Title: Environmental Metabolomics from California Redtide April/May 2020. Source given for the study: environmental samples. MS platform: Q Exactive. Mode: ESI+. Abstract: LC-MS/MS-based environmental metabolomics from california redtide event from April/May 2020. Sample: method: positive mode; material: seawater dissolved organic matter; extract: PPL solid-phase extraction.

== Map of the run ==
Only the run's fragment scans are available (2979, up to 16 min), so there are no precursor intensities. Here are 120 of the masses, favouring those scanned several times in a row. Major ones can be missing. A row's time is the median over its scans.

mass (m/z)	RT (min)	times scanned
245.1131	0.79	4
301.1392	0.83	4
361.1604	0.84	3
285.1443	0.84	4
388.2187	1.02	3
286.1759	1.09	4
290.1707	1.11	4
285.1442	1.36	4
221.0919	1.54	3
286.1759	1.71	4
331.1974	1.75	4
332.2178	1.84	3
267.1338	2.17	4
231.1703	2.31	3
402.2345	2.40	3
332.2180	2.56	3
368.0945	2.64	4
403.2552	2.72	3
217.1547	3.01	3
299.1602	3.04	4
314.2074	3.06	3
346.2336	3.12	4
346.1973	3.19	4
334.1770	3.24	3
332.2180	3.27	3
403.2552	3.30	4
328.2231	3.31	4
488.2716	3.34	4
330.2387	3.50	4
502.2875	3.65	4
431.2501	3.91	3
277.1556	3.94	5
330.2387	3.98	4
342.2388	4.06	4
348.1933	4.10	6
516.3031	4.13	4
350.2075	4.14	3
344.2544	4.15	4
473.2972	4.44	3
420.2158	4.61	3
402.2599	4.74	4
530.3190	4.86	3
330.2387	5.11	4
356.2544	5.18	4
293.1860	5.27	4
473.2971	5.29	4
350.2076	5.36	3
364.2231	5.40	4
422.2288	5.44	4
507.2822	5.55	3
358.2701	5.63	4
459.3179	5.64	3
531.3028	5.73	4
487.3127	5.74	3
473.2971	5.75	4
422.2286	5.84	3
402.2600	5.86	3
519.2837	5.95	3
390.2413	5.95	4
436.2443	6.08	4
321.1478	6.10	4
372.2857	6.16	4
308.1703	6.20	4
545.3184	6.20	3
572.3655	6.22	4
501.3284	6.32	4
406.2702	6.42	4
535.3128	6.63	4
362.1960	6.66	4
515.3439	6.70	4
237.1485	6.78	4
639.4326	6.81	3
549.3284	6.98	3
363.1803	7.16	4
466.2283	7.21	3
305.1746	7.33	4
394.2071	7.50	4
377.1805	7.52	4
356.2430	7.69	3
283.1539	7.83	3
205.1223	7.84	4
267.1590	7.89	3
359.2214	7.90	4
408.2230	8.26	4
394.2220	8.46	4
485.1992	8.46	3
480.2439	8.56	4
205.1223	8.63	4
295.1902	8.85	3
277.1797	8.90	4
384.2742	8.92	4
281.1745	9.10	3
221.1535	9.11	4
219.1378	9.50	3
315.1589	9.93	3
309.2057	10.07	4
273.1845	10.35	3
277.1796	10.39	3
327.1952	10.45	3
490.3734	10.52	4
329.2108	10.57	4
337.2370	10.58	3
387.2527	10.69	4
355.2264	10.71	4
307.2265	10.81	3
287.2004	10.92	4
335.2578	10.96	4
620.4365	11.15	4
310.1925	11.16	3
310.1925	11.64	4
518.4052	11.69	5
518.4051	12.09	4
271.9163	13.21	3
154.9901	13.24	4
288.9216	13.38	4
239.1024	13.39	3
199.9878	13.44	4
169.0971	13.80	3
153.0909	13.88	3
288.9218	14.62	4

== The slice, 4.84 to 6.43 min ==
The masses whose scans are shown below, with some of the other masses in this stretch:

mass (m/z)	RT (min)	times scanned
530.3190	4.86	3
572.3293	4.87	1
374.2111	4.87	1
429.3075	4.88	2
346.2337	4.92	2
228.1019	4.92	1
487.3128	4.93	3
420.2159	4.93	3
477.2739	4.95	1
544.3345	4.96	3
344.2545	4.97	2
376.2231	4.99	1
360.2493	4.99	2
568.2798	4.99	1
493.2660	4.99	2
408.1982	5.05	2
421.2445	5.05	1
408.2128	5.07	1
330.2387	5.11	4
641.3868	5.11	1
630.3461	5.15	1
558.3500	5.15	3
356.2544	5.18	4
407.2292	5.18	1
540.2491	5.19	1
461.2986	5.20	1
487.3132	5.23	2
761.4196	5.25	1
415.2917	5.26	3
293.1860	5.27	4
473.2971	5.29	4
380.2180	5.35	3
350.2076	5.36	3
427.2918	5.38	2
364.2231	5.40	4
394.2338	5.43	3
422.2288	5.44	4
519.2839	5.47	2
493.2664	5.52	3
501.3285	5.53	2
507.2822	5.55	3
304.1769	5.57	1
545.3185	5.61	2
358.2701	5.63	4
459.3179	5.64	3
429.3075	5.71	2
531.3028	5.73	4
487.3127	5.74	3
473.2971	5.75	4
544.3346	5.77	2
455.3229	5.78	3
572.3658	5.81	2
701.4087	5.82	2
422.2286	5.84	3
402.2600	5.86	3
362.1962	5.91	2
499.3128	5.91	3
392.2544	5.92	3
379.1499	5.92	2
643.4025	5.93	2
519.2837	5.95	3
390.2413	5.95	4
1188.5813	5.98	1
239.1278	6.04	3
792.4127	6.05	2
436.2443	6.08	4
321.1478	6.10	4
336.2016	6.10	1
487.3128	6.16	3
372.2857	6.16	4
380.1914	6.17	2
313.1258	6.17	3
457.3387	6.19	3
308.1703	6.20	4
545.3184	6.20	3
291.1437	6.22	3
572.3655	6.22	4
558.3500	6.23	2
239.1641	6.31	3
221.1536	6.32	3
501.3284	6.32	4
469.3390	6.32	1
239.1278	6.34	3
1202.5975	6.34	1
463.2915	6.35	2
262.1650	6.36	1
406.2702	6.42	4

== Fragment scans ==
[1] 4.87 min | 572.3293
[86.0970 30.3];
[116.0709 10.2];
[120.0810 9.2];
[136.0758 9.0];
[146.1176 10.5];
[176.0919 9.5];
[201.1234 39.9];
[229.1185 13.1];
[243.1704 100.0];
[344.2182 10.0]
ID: Low-mass fragments fit 146.1176 C7H16NO2+, 136.0758 C8H10NO+, 120.0810 C8H10N+, 116.0709 C5H10NO2+, 86.0970 C5H12N+. Often a marker: 86.0970 (leucine or isoleucine immonium); isomers are possible.

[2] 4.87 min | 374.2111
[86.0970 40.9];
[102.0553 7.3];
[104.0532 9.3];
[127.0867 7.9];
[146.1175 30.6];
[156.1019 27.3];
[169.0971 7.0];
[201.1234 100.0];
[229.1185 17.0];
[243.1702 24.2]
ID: Tentative formulas, best first: C17H32N3O4S+ 0.10. Low-mass fragments fit 169.0971 C8H13N2O2+, 156.1019 C8H14NO2+, 146.1175 C7H16NO2+, 127.0867 C6H11N2O+, 102.0553 C4H8NO2+, 86.0970 C5H12N+. Often a marker: 86.0970 (leucine or isoleucine immonium); isomers are possible.

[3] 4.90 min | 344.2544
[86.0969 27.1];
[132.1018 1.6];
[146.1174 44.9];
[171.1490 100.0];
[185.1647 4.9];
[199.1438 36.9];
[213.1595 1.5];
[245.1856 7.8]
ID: Ion C17H34N3O4+, likely [M+H]+ of C17H33N3O4; structure open. (p = 0.99). Likely class: Polypeptides.
Annotated peaks:
- 245.1856 C12H25N2O3+ (C5H9NO lost)
- 199.1438 C10H19N2O2+
- 185.1647 C10H21N2O+
- 171.1490 C9H19N2O+
- 146.1174 C7H16NO2+
- 86.0969 C5H12N+

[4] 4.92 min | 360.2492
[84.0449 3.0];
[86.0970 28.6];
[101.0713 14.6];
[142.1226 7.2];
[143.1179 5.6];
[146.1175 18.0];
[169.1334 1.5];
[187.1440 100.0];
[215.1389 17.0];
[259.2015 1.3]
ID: Ion C17H34N3O5+, likely [M+H]+ of C17H33N3O5; structure open. (p = 1.00). Likely class: Polypeptides.
Annotated peaks:
- 215.1389 C10H19N2O3+
- 187.1440 C9H19N2O2+
- 146.1175 C7H16NO2+
- 143.1179 C7H15N2O+
- 142.1226 C8H16NO+
- 101.0713 C4H9N2O+
- 86.0970 C5H12N+

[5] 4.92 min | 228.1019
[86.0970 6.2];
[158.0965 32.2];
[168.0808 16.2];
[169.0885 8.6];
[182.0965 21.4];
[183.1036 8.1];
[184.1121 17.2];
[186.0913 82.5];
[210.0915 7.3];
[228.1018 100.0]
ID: Composition C14H14NO2+; not identified further. (p = 1.00).
Annotated peaks:
- 228.1018 C14H14NO2+ (precursor)
- 210.0915 C14H12NO+ (H2O lost)
- 186.0913 C12H12NO+ (C2H2O lost)
- 184.1121 C13H14N+ (CO2 lost)
- 182.0965 C13H12N+ (CH2O2 lost)
- 169.0885 C12H11N+•
- 168.0808 C12H10N+ (C2H4O2 lost)
- 158.0965 C11H12N+ (C3H2O2 lost)

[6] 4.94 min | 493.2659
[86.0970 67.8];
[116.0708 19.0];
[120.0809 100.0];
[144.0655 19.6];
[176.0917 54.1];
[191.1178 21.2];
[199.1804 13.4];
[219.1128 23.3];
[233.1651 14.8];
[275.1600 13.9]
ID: Ion C24H37N4O7+, likely [M+H]+ of C24H36N4O7; structure open. This scan alone may not settle the call. (p = 0.80).
Annotated peaks:
- 275.1600 C12H23N2O5+
- 233.1651 C14H21N2O+
- 219.1128 C12H15N2O2+
- 199.1804 C11H23N2O+
- 191.1178 C11H15N2O+
- 176.0917 C7H14NO4+
- 144.0655 C6H10NO3+
- 120.0809 C8H10N+
- 116.0708 C5H10NO2+
- 86.0970 C5H12N+

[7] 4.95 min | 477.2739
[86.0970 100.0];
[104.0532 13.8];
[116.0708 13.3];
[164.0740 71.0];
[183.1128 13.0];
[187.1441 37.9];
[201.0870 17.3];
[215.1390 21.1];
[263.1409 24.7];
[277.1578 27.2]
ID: Ion C21H41N4O6S+, likely [M+H]+ of C21H40N4O6S; structure open. (p = 0.98).
Annotated peaks:
- 277.1578 C12H25N2O3S+
- 215.1390 C10H19N2O3+
- 201.0870 C8H13N2O4+
- 187.1441 C9H19N2O2+
- 183.1128 C9H15N2O2+
- 164.0740 C6H14NO2S+
- 116.0708 C5H10NO2+
- 104.0532 C4H10NS+
- 86.0970 C5H12N+

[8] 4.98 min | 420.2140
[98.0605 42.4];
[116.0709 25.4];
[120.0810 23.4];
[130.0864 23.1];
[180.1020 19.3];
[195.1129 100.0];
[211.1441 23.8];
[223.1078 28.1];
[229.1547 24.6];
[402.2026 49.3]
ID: Ion C18H34N3O6S+, likely [M+H]+ of C18H33N3O6S; structure open. (p = 0.91).
Annotated peaks:
- 229.1547 C11H21N2O3+
- 223.1078 C11H15N2O3+
- 211.1441 C11H19N2O2+
- 195.1129 C10H15N2O2+
- 180.1020 C10H14NO2+
- 130.0864 C6H12NO2+
- 120.0810 C8H10N+
- 116.0709 C5H10NO2+
- 98.0605 C5H8NO+

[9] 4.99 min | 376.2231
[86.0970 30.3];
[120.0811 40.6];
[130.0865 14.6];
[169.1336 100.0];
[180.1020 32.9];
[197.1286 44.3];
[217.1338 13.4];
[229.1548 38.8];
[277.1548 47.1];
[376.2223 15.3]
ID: Ion C20H30N3O4+, likely [M+H]+ of C20H29N3O4; structure open. (p = 0.98).
Annotated peaks:
- 376.2223 C20H30N3O4+ (precursor)
- 277.1548 C15H21N2O3+ (C5H9NO lost)
- 229.1548 C11H21N2O3+
- 217.1338 C13H17N2O+
- 197.1286 C10H17N2O2+
- 180.1020 C10H14NO2+
- 169.1336 C9H17N2O+
- 130.0865 C6H12NO2+
- 120.0811 C8H10N+
- 86.0970 C5H12N+
Candidates for C20H29N3O4 [M+H]+, with the chance of each:
- COC(=O)C(Cc1ccccc1)NC(=O)C(NC(=O)C1CCCN1)C(C)C (in silico), p=8%
- COC(=O)C(Cc1ccccc1)NC(=O)C1CCCN1C(=O)C(N)C(C)C (in silico), p=4%
- not listed, p=88%

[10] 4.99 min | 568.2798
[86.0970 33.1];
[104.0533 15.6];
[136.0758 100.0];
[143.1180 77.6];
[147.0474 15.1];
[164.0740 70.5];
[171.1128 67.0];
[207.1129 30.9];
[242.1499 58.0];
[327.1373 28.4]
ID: Ion C26H42N5O7S+, likely [M+H]+ of C26H41N5O7S; structure open. (p = 0.99).
Annotated peaks:
- 242.1499 C11H20N3O3+
- 207.1129 C11H15N2O2+
- 171.1128 C8H15N2O2+
- 164.0740 C6H14NO2S+
- 147.0474 C6H11O2S+
- 143.1180 C7H15N2O+
- 136.0758 C8H10NO+
- 104.0533 C4H10NS+
- 86.0970 C5H12N+

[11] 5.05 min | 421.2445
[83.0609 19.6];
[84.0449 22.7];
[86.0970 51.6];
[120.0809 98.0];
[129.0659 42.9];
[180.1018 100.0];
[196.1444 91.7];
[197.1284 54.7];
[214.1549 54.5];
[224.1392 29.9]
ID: Ion C21H33N4O5+, likely [M+H]+ of C21H32N4O5; structure open. (p = 1.00). Likely class: Polypeptides.
Annotated peaks:
- 224.1392 C11H18N3O2+
- 214.1549 C10H20N3O2+
- 197.1284 C10H17N2O2+
- 196.1444 C10H18N3O+
- 180.1018 C10H14NO2+
- 129.0659 C5H9N2O2+
- 120.0809 C8H10N+
- 86.0970 C5H12N+
- 84.0449 C4H6NO+
- 83.0609 C4H7N2+
Candidates for C21H32N4O5 [M+H]+, with the chance of each:
- COC(=O)C(Cc1ccccc1)NC(=O)C(CC(C)C)NC(=O)C(N)CCC(N)=O (in silico), p=17%
- not listed, p=83%

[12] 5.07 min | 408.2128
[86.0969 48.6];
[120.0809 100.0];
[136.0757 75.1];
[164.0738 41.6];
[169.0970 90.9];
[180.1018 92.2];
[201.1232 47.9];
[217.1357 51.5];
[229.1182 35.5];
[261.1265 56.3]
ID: Ion C20H30N3O6+, likely [M+H]+ of C20H29N3O6; structure open. (p = 1.00).
Annotated peaks:
- 261.1265 C17H15N3+•
- 229.1182 C10H17N2O4+
- 201.1232 C9H17N2O3+
- 180.1018 C10H14NO2+
- 169.0970 C8H13N2O2+
- 136.0757 C8H10NO+
- 120.0809 C8H10N+
- 86.0969 C5H12N+

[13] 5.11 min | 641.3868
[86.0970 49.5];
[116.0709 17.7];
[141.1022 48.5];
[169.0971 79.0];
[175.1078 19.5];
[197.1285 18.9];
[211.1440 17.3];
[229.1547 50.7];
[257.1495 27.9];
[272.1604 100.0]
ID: Tentative formulas, best first: C30H53N6O9+ 0.54. If right, neutral C30H52N6O9, [M+H]+. Assuming C30H53N6O9+: assigned ions: 272.1604 C12H22N3O4+, 257.1495 C12H21N2O4+, 229.1547 C11H21N2O3+, 211.1440 C11H19N2O2+, 197.1285 C10H17N2O2+, 175.1078 C7H15N2O3+, 169.0971 C8H13N2O2+, 141.1022 C7H13N2O+, 116.0709 C5H10NO2+, 86.0970 C5H12N+.

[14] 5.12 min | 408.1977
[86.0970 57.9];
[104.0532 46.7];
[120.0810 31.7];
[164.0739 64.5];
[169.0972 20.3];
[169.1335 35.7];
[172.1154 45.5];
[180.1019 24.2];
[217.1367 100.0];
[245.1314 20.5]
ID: Low-mass fragments fit 169.1335 C9H17N2O+, 169.0972 C8H13N2O2+, 120.0810 C8H10N+, 86.0970 C5H12N+. Often a marker: 120.0810 (phenylalanine immonium), 86.0970 (leucine or isoleucine immonium); isomers are possible.

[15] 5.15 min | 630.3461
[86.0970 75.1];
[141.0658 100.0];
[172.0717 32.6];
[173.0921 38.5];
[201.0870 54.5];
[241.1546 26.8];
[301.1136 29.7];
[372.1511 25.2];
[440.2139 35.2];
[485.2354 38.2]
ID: Ion C27H48N7O10+, likely [M+H]+ of C27H47N7O10; structure open. (p = 0.94).
Annotated peaks:
- 485.2354 C20H33N6O8+
- 440.2139 C19H30N5O7+
- 372.1511 C14H22N5O7+
- 241.1546 C12H21N2O3+
- 201.0870 C8H13N2O4+
- 173.0921 C7H13N2O3+
- 172.0717 C6H10N3O3+
- 141.0658 C6H9N2O2+
- 86.0970 C5H12N+

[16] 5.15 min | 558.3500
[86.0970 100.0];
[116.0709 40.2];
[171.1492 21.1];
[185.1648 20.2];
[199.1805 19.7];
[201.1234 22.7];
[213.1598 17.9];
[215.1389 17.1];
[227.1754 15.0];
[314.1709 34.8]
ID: Ion C26H48N5O8+, likely [M+H]+ of C26H47N5O8; structure open. (p = 0.95).
Annotated peaks:
- 314.1709 C14H24N3O5+
- 227.1754 C12H23N2O2+
- 215.1389 C10H19N2O3+
- 213.1598 C11H21N2O2+
- 201.1234 C9H17N2O3+
- 199.1805 C11H23N2O+
- 185.1648 C10H21N2O+
- 171.1492 C9H19N2O+
- 116.0709 C5H10NO2+
- 86.0970 C5H12N+

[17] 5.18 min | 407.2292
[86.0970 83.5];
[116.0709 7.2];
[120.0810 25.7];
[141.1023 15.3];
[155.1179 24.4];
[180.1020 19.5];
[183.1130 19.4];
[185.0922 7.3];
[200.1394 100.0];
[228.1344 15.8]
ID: Ion C20H31N4O5+, likely [M+H]+ of C20H30N4O5; structure open. (p = 1.00). Likely class: Polypeptides.
Annotated peaks:
- 228.1344 C10H18N3O3+
- 200.1394 C9H18N3O2+
- 185.0922 C8H13N2O3+
- 183.1130 C9H15N2O2+
- 180.1020 C10H14NO2+
- 155.1179 C8H15N2O+
- 141.1023 C7H13N2O+
- 120.0810 C8H10N+
- 116.0709 C5H10NO2+
- 86.0970 C5H12N+

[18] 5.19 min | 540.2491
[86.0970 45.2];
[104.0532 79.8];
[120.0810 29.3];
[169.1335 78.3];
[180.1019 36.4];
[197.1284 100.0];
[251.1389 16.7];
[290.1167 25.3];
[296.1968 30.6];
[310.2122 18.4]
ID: Low-mass fragments fit 169.1335 C9H17N2O+, 120.0810 C8H10N+, 86.0970 C5H12N+. Often a marker: 120.0810 (phenylalanine immonium), 86.0970 (leucine or isoleucine immonium); isomers are possible.

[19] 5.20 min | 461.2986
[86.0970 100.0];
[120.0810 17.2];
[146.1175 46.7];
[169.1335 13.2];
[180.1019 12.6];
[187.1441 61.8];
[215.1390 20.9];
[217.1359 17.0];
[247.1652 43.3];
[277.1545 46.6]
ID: Tentative formulas, best first: C24H42N2NaO5+ 0.08. Low-mass fragments fit 169.1335 C9H17N2O+, 146.1175 C7H16NO2+, 120.0810 C8H10N+, 86.0970 C5H12N+. Often a marker: 120.0810 (phenylalanine immonium), 86.0970 (leucine or isoleucine immonium); isomers are possible.

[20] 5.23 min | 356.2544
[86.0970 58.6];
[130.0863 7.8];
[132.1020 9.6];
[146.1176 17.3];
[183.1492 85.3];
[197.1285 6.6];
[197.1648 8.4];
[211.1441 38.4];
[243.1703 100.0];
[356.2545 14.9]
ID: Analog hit: diprotin A | CCC(C)C(N)C(=O)N1CCCC1C(=O)NC(C(=O)O)C(C)CC | [M+H]+ | delta +14.0157 | +CH2. 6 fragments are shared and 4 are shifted. Formula C18H33N3O4, [M+H]+. The formula is firmer than the structure.
Annotated peaks:
- 356.2545 C18H34N3O4+ (precursor)
- 243.1703 C12H23N2O3+
- 211.1441 C11H19N2O2+
- 197.1648 C11H21N2O+
- 183.1492 C10H19N2O+
- 146.1176 C7H16NO2+
- 132.1020 C6H14NO2+
- 130.0863 C6H12NO2+
- 86.0970 C5H12N+

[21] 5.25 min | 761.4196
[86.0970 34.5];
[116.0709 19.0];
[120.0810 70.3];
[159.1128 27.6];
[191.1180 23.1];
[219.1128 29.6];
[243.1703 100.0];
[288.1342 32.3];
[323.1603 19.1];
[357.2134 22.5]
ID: Low-mass fragments fit 159.1128 C7H15N2O2+, 120.0810 C8H10N+, 116.0709 C5H10NO2+, 86.0970 C5H12N+. Often a marker: 120.0810 (phenylalanine immonium), 86.0970 (leucine or isoleucine immonium); isomers are possible.

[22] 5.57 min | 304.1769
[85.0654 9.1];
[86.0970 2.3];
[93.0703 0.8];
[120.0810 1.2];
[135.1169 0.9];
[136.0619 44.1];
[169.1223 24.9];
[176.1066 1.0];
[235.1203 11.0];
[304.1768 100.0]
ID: Low-mass fragments fit 169.1223 C10H17O2+, 136.0619 C5H6N5+, 86.0970 C5H12N+, 85.0654 C5H9O+. Often a marker: 136.0619 (protonated adenine); isomers are possible.

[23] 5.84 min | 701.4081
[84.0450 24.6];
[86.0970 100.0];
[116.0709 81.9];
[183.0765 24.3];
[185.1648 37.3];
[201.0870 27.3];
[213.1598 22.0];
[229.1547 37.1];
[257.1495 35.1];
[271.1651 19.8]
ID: Low-mass fragments fit 116.0709 C5H10NO2+, 86.0970 C5H12N+, 84.0450 C4H6NO+. Often a marker: 86.0970 (leucine or isoleucine immonium), 84.0450 (glutamate or glutamine fragment); isomers are possible.

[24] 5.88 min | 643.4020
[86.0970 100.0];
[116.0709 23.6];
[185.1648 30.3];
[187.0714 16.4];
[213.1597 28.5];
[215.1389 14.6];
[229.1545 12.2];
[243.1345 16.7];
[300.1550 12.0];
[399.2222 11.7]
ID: Ion C30H55N6O9+, likely [M+H]+ of C30H54N6O9; structure open. (p = 0.87). Likely class: Carboxylic acids and derivatives. This scan alone may not settle the call.
Annotated peaks:
- 300.1550 C13H22N3O5+
- 243.1345 C11H19N2O4+
- 229.1545 C11H21N2O3+
- 215.1389 C10H19N2O3+
- 213.1597 C11H21N2O2+
- 187.0714 C7H11N2O4+
- 185.1648 C10H21N2O+
- 116.0709 C5H10NO2+
- 86.0970 C5H12N+

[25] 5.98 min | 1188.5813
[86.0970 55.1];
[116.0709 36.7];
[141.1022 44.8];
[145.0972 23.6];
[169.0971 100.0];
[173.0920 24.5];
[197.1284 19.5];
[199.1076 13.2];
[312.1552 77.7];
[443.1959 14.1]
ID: Low-mass fragments fit 173.0920 C7H13N2O3+, 169.0971 C8H13N2O2+, 145.0972 C6H13N2O2+, 141.1022 C7H13N2O+, 116.0709 C5H10NO2+, 86.0970 C5H12N+. Often a marker: 86.0970 (leucine or isoleucine immonium); isomers are possible.

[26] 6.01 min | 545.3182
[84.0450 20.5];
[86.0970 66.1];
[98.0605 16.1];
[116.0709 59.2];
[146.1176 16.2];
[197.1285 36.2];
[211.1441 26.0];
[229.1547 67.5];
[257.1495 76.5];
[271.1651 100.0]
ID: Ion C25H45N4O9+, likely [M+H]+ of C25H44N4O9; structure open. This scan alone may not settle the call. (p = 0.88).
Annotated peaks:
- 271.1651 C13H23N2O4+
- 257.1495 C12H21N2O4+
- 229.1547 C11H21N2O3+
- 211.1441 C11H19N2O2+
- 197.1285 C10H17N2O2+
- 146.1176 C7H16NO2+
- 116.0709 C5H10NO2+
- 98.0605 C5H8NO+
- 86.0970 C5H12N+
- 84.0450 C4H6NO+

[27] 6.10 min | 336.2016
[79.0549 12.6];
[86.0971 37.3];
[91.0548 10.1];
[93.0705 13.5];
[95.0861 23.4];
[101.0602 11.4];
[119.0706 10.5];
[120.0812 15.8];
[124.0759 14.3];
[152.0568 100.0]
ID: Tentative composition C15H30NO7+. This ion alone may not settle the call. (p = 0.86).
Annotated peaks:
- 124.0759 C7H10NO+
- 120.0812 C8H10N+
- 119.0706 C5H11O3+
- 101.0602 C5H9O2+
- 95.0861 C7H11+
- 93.0705 C7H9+
- 91.0548 C7H7+
- 86.0971 C5H12N+
- 79.0549 C6H7+

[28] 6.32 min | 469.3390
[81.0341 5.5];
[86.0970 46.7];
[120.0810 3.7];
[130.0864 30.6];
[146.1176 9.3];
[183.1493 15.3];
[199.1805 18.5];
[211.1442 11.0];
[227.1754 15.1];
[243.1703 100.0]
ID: Ion C24H45N4O5+, likely [M+H]+ of C24H44N4O5; structure open. (p = 0.77).
Annotated peaks:
- 243.1703 C12H23N2O3+
- 227.1754 C12H23N2O2+
- 211.1442 C11H19N2O2+
- 199.1805 C11H23N2O+
- 183.1493 C10H19N2O+
- 146.1176 C7H16NO2+
- 130.0864 C6H12NO2+
- 86.0970 C5H12N+
- 81.0341 C5H5O+

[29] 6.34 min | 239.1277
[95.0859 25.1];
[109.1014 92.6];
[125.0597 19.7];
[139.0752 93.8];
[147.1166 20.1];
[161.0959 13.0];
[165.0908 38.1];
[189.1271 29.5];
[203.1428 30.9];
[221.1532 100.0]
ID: Composition C13H19O4+; not identified further. (p = 1.00).
Annotated peaks:
- 165.0908 C10H13O2+ (C3H6O2 lost)
- 161.0959 C11H13O+ (C2H6O3 lost)
- 147.1166 C11H15+ (C2H4O4 lost)
- 139.0752 C8H11O2+
- 125.0597 C7H9O2+
- 109.1014 C8H13+
- 95.0859 C7H11+

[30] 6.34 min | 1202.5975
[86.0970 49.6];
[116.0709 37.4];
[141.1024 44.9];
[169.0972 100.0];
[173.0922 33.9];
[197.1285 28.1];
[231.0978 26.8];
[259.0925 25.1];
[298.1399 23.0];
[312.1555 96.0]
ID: Low-mass fragments fit 173.0922 C7H13N2O3+, 169.0972 C8H13N2O2+, 141.1024 C7H13N2O+, 116.0709 C5H10NO2+, 86.0970 C5H12N+. Often a marker: 86.0970 (leucine or isoleucine immonium); isomers are possible.

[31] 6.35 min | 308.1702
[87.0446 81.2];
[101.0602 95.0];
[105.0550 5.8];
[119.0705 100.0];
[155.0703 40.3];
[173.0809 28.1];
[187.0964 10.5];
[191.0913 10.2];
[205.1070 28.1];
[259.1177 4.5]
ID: Tentatively COC(=O)CC(C)OC(=O)CC(C)OC(=O)CC(C)O (C13H22O7, [M+NH4]+). (p = 0.51).
Annotated peaks:
- 259.1177 C12H19O6+
- 205.1070 C9H17O5+
- 191.0913 C8H15O5+
- 187.0964 C9H15O4+
- 173.0809 C8H13O4+
- 155.0703 C8H11O3+
- 119.0705 C5H11O3+
- 105.0550 C4H9O3+
- 101.0602 C5H9O2+
- 87.0446 C4H7O2+
Candidates for C13H22O7 [M+NH4]+, with the chance of each:
- COC(=O)CC(C)OC(=O)CC(C)OC(=O)CC(C)O, p=51%
- not listed, p=49%

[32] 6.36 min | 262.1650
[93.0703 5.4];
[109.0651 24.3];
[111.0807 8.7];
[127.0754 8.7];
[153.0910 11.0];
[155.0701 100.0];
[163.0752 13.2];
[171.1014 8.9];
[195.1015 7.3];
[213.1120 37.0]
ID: Ion C12H24NO5+, likely [M+NH4]+ of C12H20O5; structure open. Some main peaks are unassigned, so the spectrum may be mixed.

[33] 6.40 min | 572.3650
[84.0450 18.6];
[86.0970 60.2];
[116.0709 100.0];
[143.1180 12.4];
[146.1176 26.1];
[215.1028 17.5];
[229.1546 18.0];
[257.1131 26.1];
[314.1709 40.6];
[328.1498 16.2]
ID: Ion C27H50N5O8+, likely [M+H]+ of C27H49N5O8; structure open. (p = 0.81).
Annotated peaks:
- 328.1498 C14H22N3O6+
- 314.1709 C14H24N3O5+
- 257.1131 C11H17N2O5+
- 229.1546 C11H21N2O3+
- 215.1028 C9H15N2O4+
- 146.1176 C7H16NO2+
- 143.1180 C7H15N2O+
- 116.0709 C5H10NO2+
- 86.0970 C5H12N+
- 84.0450 C4H6NO+

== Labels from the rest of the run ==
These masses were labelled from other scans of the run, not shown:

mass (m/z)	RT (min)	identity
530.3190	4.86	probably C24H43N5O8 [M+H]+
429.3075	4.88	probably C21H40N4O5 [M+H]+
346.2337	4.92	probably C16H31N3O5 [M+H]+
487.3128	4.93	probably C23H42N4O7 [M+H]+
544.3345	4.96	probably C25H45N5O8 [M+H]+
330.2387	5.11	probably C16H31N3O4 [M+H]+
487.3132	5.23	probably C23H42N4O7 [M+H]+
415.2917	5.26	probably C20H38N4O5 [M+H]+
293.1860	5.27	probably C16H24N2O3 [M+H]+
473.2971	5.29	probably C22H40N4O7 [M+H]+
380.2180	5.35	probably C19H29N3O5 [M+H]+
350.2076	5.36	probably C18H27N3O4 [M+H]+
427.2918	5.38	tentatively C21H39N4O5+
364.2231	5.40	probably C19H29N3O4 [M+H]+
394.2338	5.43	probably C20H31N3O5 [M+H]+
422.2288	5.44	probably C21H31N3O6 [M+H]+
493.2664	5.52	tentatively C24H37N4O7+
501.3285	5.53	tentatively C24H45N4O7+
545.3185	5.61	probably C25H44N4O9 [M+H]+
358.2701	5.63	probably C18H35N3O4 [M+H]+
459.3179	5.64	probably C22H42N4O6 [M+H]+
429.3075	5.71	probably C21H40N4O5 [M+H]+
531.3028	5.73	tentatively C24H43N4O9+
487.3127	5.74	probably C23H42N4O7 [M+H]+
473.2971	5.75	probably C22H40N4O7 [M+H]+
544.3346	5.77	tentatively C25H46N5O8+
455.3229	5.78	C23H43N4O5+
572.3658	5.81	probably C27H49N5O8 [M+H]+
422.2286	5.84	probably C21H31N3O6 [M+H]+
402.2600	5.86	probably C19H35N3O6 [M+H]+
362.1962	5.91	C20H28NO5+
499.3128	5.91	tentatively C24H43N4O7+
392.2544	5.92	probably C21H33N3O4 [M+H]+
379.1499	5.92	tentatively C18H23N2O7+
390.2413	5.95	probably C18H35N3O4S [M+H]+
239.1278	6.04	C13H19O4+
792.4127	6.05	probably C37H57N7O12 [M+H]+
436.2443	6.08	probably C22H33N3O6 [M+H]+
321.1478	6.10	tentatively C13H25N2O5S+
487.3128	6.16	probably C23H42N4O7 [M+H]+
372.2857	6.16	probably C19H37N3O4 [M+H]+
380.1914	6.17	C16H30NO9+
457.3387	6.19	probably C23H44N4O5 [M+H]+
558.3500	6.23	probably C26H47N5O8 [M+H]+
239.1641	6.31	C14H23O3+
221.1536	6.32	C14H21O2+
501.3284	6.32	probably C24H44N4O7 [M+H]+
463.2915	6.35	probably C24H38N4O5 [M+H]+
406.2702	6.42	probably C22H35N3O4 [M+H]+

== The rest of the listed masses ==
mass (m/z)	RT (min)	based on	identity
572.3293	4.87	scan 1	not assigned
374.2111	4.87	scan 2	not assigned
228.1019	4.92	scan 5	C14H14NO2+
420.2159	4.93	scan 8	probably C18H33N3O6S [M+H]+
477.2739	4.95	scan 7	probably C21H40N4O6S [M+H]+
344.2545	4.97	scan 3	probably C17H33N3O4 [M+H]+
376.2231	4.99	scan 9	probably C20H29N3O4 [M+H]+
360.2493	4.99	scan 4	probably C17H33N3O5 [M+H]+
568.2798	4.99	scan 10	probably C26H41N5O7S [M+H]+
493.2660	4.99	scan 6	probably C24H36N4O7 [M+H]+
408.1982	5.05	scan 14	not assigned
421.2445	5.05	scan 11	probably C21H32N4O5 [M+H]+
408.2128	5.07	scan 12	probably C20H29N3O6 [M+H]+
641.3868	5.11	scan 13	not assigned
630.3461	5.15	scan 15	probably C27H47N7O10 [M+H]+
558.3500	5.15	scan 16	probably C26H47N5O8 [M+H]+
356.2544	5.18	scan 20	probably C18H33N3O4 [M+H]+
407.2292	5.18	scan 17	probably C20H30N4O5 [M+H]+
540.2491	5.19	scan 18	not assigned
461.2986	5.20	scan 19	not assigned
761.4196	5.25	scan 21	not assigned
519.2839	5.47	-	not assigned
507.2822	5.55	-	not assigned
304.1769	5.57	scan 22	not assigned
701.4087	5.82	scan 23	not assigned
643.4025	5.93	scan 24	probably C30H54N6O9 [M+H]+
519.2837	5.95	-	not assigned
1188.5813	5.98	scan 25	not assigned
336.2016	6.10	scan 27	tentatively C15H30NO7+
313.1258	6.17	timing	probably [M+Na]+ of the molecule that gives 308.1703 (tentatively COC(=O)CC(C)OC(=O)CC(C)OC(=O)CC(C)O)
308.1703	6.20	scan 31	tentatively COC(=O)CC(C)OC(=O)CC(C)OC(=O)CC(C)O, C13H22O7 [M+NH4]+
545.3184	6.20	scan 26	probably C25H44N4O9 [M+H]+
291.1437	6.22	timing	probably [M+H]+ of the molecule that gives 308.1703 (tentatively COC(=O)CC(C)OC(=O)CC(C)OC(=O)CC(C)O)
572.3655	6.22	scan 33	probably C27H49N5O8 [M+H]+
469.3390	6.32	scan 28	probably C24H44N4O5 [M+H]+
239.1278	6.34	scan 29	C13H19O4+
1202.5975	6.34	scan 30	not assigned
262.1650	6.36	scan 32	probably C12H20O5 [M+NH4]+ (the spectrum may be mixed)

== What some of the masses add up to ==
- At 6.20 min, 3 masses probably come from one molecule, tentatively COC(=O)CC(C)OC(=O)CC(C)OC(=O)CC(C)O (C13H22O7): 308.1703 [M+NH4]+, 291.1437 [M+H]+ and 313.1258 [M+Na]+.